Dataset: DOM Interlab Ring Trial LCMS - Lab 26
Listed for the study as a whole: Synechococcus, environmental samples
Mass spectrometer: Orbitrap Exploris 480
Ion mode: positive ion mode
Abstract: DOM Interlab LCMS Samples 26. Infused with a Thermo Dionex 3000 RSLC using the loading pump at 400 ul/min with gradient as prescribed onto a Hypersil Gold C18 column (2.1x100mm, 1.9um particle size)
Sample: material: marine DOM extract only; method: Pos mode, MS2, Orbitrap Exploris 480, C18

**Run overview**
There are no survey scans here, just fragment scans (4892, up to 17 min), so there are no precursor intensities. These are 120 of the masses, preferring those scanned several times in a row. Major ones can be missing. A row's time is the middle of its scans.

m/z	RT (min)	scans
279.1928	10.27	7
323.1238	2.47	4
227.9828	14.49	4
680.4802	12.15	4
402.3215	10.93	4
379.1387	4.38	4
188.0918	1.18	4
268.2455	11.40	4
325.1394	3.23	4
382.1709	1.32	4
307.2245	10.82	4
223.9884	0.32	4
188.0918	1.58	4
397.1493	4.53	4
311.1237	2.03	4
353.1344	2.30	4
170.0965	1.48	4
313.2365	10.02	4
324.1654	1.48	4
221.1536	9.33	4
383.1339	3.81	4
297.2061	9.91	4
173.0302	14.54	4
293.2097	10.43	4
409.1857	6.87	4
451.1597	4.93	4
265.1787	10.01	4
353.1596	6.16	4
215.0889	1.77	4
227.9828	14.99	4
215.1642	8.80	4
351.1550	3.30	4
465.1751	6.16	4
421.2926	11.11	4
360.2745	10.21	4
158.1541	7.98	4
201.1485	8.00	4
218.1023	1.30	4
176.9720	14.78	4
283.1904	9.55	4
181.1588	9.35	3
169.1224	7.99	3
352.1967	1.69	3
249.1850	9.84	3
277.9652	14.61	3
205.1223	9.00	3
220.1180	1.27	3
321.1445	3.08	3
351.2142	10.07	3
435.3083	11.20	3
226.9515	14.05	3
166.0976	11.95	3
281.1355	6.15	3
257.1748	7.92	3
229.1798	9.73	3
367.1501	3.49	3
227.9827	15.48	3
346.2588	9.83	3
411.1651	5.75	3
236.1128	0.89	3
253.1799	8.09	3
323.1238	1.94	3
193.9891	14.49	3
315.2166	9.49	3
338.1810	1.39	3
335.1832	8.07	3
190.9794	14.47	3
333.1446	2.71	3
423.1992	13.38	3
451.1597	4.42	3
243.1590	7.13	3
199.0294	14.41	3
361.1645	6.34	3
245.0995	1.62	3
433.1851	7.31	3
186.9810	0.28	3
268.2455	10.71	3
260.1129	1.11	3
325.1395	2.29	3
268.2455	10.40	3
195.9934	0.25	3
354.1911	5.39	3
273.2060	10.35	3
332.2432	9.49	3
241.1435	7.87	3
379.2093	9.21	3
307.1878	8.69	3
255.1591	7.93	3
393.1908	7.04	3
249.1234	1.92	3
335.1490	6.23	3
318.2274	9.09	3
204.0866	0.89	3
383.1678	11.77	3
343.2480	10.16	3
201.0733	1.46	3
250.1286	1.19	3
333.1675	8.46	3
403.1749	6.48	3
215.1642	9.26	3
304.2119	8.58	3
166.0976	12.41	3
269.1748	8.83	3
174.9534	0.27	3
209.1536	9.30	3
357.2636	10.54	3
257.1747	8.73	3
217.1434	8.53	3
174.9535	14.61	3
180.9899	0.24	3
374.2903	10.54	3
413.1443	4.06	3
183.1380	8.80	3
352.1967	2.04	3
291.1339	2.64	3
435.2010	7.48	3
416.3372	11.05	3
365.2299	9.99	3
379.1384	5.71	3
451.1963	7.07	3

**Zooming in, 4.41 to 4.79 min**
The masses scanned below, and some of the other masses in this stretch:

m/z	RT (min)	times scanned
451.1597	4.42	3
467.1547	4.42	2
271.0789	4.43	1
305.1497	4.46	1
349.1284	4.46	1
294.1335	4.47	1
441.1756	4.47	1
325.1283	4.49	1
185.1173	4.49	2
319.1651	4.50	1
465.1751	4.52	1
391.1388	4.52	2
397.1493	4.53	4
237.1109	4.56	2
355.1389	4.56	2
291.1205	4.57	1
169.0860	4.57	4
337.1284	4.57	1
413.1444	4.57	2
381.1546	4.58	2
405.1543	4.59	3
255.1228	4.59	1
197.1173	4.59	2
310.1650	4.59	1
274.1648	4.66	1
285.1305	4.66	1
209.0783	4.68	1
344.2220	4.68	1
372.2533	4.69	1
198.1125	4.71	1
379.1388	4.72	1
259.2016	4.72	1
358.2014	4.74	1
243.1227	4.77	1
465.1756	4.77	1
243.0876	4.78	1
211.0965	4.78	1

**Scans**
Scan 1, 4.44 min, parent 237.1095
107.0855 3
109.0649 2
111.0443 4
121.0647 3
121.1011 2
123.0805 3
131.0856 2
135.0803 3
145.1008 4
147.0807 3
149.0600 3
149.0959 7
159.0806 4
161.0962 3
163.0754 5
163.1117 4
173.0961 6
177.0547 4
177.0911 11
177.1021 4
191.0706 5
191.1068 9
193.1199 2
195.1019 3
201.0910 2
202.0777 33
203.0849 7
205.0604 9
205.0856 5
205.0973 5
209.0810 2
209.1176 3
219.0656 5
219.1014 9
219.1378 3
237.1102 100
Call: By mass alone: 123.0805 C8H11O+, 121.1011 C9H13+, 111.0443 C6H7O2+, 109.0649 C7H9O+, 107.0855 C8H11+. Formula: undetermined. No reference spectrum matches.

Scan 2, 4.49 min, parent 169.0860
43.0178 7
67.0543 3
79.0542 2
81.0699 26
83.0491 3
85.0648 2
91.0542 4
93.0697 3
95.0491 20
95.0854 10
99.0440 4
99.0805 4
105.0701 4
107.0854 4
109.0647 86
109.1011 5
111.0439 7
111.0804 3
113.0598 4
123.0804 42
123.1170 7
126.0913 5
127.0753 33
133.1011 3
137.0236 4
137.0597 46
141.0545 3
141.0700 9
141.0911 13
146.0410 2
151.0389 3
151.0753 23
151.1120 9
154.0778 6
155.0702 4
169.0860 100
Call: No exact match. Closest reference: Vanylglycol, COc1cc(C(O)CO)ccc1O ([M+H-H2O]+ 167.0703), shifted by +2.0157 (+H2). Ion formula C9H13O3+. Treat the relationship as a lead only.
Assigned peaks:
- 169.0860 precursor
- 155.0702 C8H11O3+
- 151.0753 C9H11O2+
- 141.0911 C8H13O2+
- 137.0597 C8H9O2+
- 127.0753 C7H11O2+
- 123.0804 C8H11O+
- 113.0598 C6H9O2+
- 111.0804 C7H11O+
- 111.0439 C6H7O2+
- 109.0647 C7H9O+
- 107.0854 C8H11+
- 99.0805 C6H11O+
- 95.0854 C7H11+
- 95.0491 C6H7O+
- 93.0697 C7H9+
- 91.0542 C7H7+
- 81.0699 C6H9+
- 79.0542 C6H7+

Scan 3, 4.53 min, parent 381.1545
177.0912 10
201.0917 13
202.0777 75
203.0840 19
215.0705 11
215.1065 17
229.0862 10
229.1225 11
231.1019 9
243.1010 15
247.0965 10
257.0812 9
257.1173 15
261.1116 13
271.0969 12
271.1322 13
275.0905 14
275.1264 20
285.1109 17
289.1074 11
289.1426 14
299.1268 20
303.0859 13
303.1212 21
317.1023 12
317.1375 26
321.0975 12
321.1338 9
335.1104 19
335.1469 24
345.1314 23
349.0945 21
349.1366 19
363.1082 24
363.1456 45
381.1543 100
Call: C19H25O8+; most likely C19H24O8 as [M+H]+. No structure assigned. Estimated probability 0.96.
Assigned peaks:
- 381.1543 precursor
- 321.1338 C17H21O6+
- 321.0975 C16H17O7+
- 317.1375 C18H21O5+
- 317.1023 C17H17O6+
- 303.0859 C16H15O6+
- 299.1268 C18H19O4+
- 289.1426 C17H21O4+
- 289.1074 C16H17O5+
- 275.0905 C15H15O5+
- 271.1322 C17H19O3+
- 271.0969 C16H15O4+
- 261.1116 C15H17O4+
- 257.1173 C16H17O3+
- 247.0965 C14H15O4+
- 243.1010 C15H15O3+
- 231.1019 C14H15O3+
- 229.1225 C15H17O2+
- 229.0862 C14H13O3+
- 215.1065 C14H15O2+
- 215.0705 C13H11O3+
- 201.0917 C13H13O2+
- 177.0912 C11H13O2+

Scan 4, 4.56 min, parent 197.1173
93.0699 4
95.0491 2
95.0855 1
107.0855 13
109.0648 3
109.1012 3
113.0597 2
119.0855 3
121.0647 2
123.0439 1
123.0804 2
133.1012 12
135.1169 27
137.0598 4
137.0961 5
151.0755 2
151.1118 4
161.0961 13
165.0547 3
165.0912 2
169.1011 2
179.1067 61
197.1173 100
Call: Loliolide, C11H16O3, [M+H]+, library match (level 2). SMILES CC1(C)CC(O)CC2(C)OC(=O)C=C12 Isomers are not excluded.
Assigned peaks:
- 197.1173 precursor
- 179.1067 C11H15O2+
- 161.0961 C11H13O+
- 151.1118 C10H15O+
- 151.0755 C9H11O2+
- 137.0961 C9H13O+
- 137.0598 C8H9O2+
- 135.1169 C10H15+
- 133.1012 C10H13+
- 123.0804 C8H11O+
- 123.0439 C7H7O2+
- 121.0647 C8H9O+
- 119.0855 C9H11+
- 113.0597 C6H9O2+
- 109.1012 C8H13+
- 109.0648 C7H9O+
- 107.0855 C8H11+
- 95.0855 C7H11+
- 95.0491 C6H7O+
- 93.0699 C7H9+

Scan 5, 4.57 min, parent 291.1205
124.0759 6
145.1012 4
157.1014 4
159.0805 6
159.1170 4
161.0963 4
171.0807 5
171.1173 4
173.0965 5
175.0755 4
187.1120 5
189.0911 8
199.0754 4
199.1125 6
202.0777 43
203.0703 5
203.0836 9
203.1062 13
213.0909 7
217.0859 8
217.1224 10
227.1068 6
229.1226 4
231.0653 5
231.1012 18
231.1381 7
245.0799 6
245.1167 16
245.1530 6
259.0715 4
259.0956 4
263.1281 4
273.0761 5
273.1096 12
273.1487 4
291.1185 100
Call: Neutral losses: H2O to 273.1096. By mass alone: 159.1170 C12H15+, 145.1012 C11H13+, 124.0759 C7H10NO+. Formula: undetermined. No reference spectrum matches.

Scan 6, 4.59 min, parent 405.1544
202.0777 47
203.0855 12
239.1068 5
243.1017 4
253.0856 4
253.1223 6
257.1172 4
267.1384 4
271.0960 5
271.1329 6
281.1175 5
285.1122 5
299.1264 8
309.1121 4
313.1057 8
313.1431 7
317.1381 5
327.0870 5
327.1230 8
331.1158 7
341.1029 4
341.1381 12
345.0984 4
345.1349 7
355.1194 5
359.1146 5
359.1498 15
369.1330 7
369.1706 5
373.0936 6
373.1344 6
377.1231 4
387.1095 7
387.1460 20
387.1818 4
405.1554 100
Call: Composition C21H25O8+; not identified further. Estimated probability 0.99.
Assigned peaks:
- 405.1554 precursor
- 377.1231 C19H21O8+
- 369.1330 C21H21O6+
- 359.1498 C20H23O6+
- 341.1381 C20H21O5+
- 341.1029 C19H17O6+
- 327.1230 C19H19O5+
- 327.0870 C18H15O6+
- 317.1381 C18H21O5+
- 313.1431 C19H21O4+
- 309.1121 C19H17O4+
- 285.1122 C17H17O4+
- 281.1175 C18H17O3+
- 271.1329 C17H19O3+
- 271.0960 C16H15O4+
- 267.1384 C18H19O2+
- 257.1172 C16H17O3+
- 253.1223 C17H17O2+
- 253.0856 C16H13O3+
- 243.1017 C15H15O3+
- 239.1068 C16H15O2+

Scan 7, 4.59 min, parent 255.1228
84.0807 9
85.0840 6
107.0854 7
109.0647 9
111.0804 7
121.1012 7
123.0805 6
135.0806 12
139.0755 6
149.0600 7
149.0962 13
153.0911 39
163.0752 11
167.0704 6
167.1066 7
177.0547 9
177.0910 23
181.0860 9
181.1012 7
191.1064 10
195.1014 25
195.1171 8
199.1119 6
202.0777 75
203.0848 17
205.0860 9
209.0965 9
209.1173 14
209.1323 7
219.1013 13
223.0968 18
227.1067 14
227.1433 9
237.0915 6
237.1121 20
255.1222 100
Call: Neutral losses: H2O to 237.1121, CH4O to 223.0968, CH2O2 to 209.1173, C2H4O2 to 195.1014. By mass alone: 167.0704 C9H11O3+, 153.0911 C9H13O2+, 149.0962 C10H13O+, 139.0755 C8H11O2+, 135.0806 C9H11O+, 123.0805 C8H11O+, 121.1012 C9H13+, 111.0804 C7H11O+, 109.0647 C7H9O+, 107.0854 C8H11+, 84.0807 C5H10N+. Formula: undetermined. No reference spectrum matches.

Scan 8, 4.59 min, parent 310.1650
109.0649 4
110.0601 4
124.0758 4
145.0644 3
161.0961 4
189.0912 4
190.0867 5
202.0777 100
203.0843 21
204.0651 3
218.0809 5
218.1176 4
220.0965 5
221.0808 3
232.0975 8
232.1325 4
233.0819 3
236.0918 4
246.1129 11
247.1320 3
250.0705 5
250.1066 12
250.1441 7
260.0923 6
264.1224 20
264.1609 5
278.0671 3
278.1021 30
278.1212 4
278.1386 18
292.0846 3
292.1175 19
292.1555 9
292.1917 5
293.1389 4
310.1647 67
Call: Composition C16H24NO5+; not identified further. Another ion of the same compound would help confirm this.

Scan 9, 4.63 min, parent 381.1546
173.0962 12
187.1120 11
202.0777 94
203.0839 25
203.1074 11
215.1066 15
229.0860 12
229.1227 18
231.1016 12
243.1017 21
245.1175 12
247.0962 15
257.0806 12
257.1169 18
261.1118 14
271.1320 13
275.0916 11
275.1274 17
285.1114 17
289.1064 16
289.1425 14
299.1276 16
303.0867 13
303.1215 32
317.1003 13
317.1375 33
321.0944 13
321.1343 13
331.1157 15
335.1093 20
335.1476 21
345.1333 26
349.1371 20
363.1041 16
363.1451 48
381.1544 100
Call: C19H25O8+; most likely C19H24O8 as [M+H]+. No structure assigned. Estimated probability 0.93.
Assigned peaks:
- 381.1544 precursor
- 345.1333 C19H21O6+
- 317.1375 C18H21O5+
- 303.0867 C16H15O6+
- 299.1276 C18H19O4+
- 289.1425 C17H21O4+
- 289.1064 C16H17O5+
- 285.1114 C17H17O4+
- 275.1274 C16H19O4+
- 275.0916 C15H15O5+
- 271.1320 C17H19O3+
- 261.1118 C15H17O4+
- 257.1169 C16H17O3+
- 247.0962 C14H15O4+
- 245.1175 C15H17O3+
- 243.1017 C15H15O3+
- 231.1016 C14H15O3+
- 229.1227 C15H17O2+
- 229.0860 C14H13O3+
- 215.1066 C14H15O2+
- 203.1074 C13H15O2+
- 187.1120 C13H15O+
- 173.0962 C12H13O+

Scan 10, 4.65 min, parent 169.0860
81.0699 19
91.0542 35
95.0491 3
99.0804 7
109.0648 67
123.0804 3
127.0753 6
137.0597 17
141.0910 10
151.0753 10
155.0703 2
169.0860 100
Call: Composition C9H13O3+; not identified further. Estimated probability 1.00.
Assigned peaks:
- 169.0860 precursor
- 151.0753 C9H11O2+
- 141.0910 C8H13O2+
- 137.0597 C8H9O2+
- 127.0753 C7H11O2+
- 123.0804 C8H11O+
- 109.0648 C7H9O+
- 99.0804 C6H11O+
- 95.0491 C6H7O+
- 91.0542 C7H7+
- 81.0699 C6H9+

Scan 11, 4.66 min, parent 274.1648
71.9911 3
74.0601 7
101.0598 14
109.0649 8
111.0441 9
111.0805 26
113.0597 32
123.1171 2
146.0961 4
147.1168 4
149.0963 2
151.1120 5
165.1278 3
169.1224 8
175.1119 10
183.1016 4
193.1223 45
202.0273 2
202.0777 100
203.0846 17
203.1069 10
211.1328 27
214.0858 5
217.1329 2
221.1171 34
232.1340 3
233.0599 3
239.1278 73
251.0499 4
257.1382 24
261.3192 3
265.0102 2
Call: C13H24NO5+; most likely C13H20O5 as [M+NH4]+. No structure assigned. Estimated probability 0.88.
Assigned peaks:
- 257.1382 C13H21O5+
- 239.1278 C13H19O4+
- 221.1171 C13H17O3+
- 211.1328 C12H19O3+
- 203.1069 C13H15O2+
- 193.1223 C12H17O2+
- 183.1016 C10H15O3+
- 175.1119 C12H15O+
- 169.1224 C10H17O2+
- 151.1120 C10H15O+
- 147.1168 C11H15+
- 113.0597 C6H9O2+
- 111.0805 C7H11O+
- 111.0441 C6H7O2+
- 109.0649 C7H9O+
- 101.0598 C5H9O2+

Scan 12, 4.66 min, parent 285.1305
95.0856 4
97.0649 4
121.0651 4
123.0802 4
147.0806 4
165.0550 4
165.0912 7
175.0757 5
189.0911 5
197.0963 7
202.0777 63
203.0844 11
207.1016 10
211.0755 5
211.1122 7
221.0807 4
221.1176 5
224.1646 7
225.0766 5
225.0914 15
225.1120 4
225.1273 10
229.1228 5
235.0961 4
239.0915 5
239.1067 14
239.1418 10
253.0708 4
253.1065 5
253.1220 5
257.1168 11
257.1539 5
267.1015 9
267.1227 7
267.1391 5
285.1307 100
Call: Likely calcium adduct ion: CaC12H25N2OS+. Estimated probability 0.56.

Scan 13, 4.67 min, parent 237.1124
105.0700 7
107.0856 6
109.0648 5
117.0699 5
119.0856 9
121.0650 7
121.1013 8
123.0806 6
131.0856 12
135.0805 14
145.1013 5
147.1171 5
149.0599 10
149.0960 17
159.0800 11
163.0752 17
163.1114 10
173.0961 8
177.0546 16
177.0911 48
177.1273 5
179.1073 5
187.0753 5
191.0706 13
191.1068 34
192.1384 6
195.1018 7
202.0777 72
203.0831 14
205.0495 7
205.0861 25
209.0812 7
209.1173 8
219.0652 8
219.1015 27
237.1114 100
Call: C13H17O4+; most likely C13H16O4 as [M+H]+. No structure assigned. Estimated probability 0.71.
Candidates for C13H16O4 [M+H]+, with the chance of each:
- CC12CCC(=O)C(CCC(=O)O)=C1CCC2=O 8%
- COC(=O)C12CC(=O)OC1C1=C(CCCC1)C2 4%
- something else 88%
Assigned peaks:
- 237.1114 precursor
- 219.1015 C13H15O3+
- 209.1173 C12H17O3+
- 209.0812 C11H13O4+
- 205.0861 C12H13O3+
- 195.1018 C11H15O3+
- 191.1068 C12H15O2+
- 191.0706 C11H11O3+
- 187.0753 C12H11O2+
- 179.1073 C11H15O2+
- 177.0911 C11H13O2+
- 177.0546 C10H9O3+
- 173.0961 C12H13O+
- 163.1114 C11H15O+
- 163.0752 C10H11O2+
- 159.0800 C11H11O+
- 149.0960 C10H13O+
- 149.0599 C9H9O2+
- 147.1171 C11H15+
- 145.1013 C11H13+
- 135.0805 C9H11O+
- 131.0856 C10H11+
- 123.0806 C8H11O+
- 121.1013 C9H13+
- 121.0650 C8H9O+
- 119.0856 C9H11+
- 117.0699 C9H9+
- 109.0648 C7H9O+
- 107.0856 C8H11+
- 105.0700 C8H9+

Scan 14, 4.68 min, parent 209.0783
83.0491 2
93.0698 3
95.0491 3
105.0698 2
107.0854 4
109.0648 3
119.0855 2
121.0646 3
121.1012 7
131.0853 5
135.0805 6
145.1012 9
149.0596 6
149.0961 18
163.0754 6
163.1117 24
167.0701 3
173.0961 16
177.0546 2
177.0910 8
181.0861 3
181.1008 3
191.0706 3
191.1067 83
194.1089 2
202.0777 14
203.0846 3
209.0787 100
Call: Tentative composition C9H14NaO4+.

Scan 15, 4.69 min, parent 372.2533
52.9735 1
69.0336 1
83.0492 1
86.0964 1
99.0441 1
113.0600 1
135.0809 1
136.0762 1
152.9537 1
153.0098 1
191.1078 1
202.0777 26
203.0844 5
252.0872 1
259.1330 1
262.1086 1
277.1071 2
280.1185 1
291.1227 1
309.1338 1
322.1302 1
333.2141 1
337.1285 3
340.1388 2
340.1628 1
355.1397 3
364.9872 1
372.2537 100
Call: Tentative composition C23H34NO3+. Estimated probability 0.66.
Assigned peaks:
- 372.2537 precursor
- 135.0809 C9H11O+
- 86.0964 C5H12N+
- 83.0492 C5H7O+

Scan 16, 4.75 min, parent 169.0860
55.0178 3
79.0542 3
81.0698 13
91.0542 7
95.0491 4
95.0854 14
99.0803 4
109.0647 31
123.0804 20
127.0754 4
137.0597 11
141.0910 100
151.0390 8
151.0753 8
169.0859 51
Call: Composition C9H13O3+; not identified further. Estimated probability 1.00.
Assigned peaks:
- 169.0859 precursor
- 151.0753 C9H11O2+
- 141.0910 C8H13O2+
- 137.0597 C8H9O2+
- 123.0804 C8H11O+
- 109.0647 C7H9O+
- 95.0854 C7H11+
- 95.0491 C6H7O+
- 91.0542 C7H7+
- 81.0698 C6H9+

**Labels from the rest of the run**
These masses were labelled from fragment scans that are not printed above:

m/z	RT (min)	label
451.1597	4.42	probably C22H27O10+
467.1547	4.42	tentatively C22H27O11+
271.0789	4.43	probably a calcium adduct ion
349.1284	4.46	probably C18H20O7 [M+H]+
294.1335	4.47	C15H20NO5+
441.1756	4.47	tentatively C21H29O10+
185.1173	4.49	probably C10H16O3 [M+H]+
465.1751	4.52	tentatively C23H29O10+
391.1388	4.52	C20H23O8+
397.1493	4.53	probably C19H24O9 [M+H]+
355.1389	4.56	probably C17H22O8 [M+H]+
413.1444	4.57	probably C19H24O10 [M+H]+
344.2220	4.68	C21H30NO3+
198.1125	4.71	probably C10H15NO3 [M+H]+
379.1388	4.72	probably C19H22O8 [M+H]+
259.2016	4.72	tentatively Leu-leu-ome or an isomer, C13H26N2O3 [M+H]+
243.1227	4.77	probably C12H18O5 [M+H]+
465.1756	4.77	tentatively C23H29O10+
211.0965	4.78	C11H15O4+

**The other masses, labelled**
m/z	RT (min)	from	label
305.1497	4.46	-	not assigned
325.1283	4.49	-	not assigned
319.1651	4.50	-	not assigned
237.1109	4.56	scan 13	probably C13H16O4 [M+H]+
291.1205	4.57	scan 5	not assigned
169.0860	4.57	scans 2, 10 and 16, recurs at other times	C9H13O3+ (perhaps background, or a peak's tail)
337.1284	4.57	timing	probably [M+H-H2O]+ of the molecule that gives 355.1389 (C17H22O8)
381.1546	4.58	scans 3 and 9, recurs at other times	probably C19H24O8 [M+H]+ (perhaps background, or a peak's tail)
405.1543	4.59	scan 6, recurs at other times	C21H25O8+ (perhaps background, or a peak's tail)
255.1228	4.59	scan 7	not assigned
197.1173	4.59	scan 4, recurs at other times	putatively Loliolide, C11H16O3 [M+H]+ (perhaps background, or a peak's tail)
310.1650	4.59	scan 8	probably C16H24NO5+
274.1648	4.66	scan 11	probably C13H20O5 [M+NH4]+
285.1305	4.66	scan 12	probably a calcium adduct ion
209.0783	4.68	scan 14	tentatively C9H14NaO4+
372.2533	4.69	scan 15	tentatively C23H34NO3+
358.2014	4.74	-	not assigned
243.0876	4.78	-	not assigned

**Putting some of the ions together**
- At 4.56 min, 2 masses probably come from one molecule, C17H22O8: 355.1389 [M+H]+ and 337.1284 [M+H-H2O]+.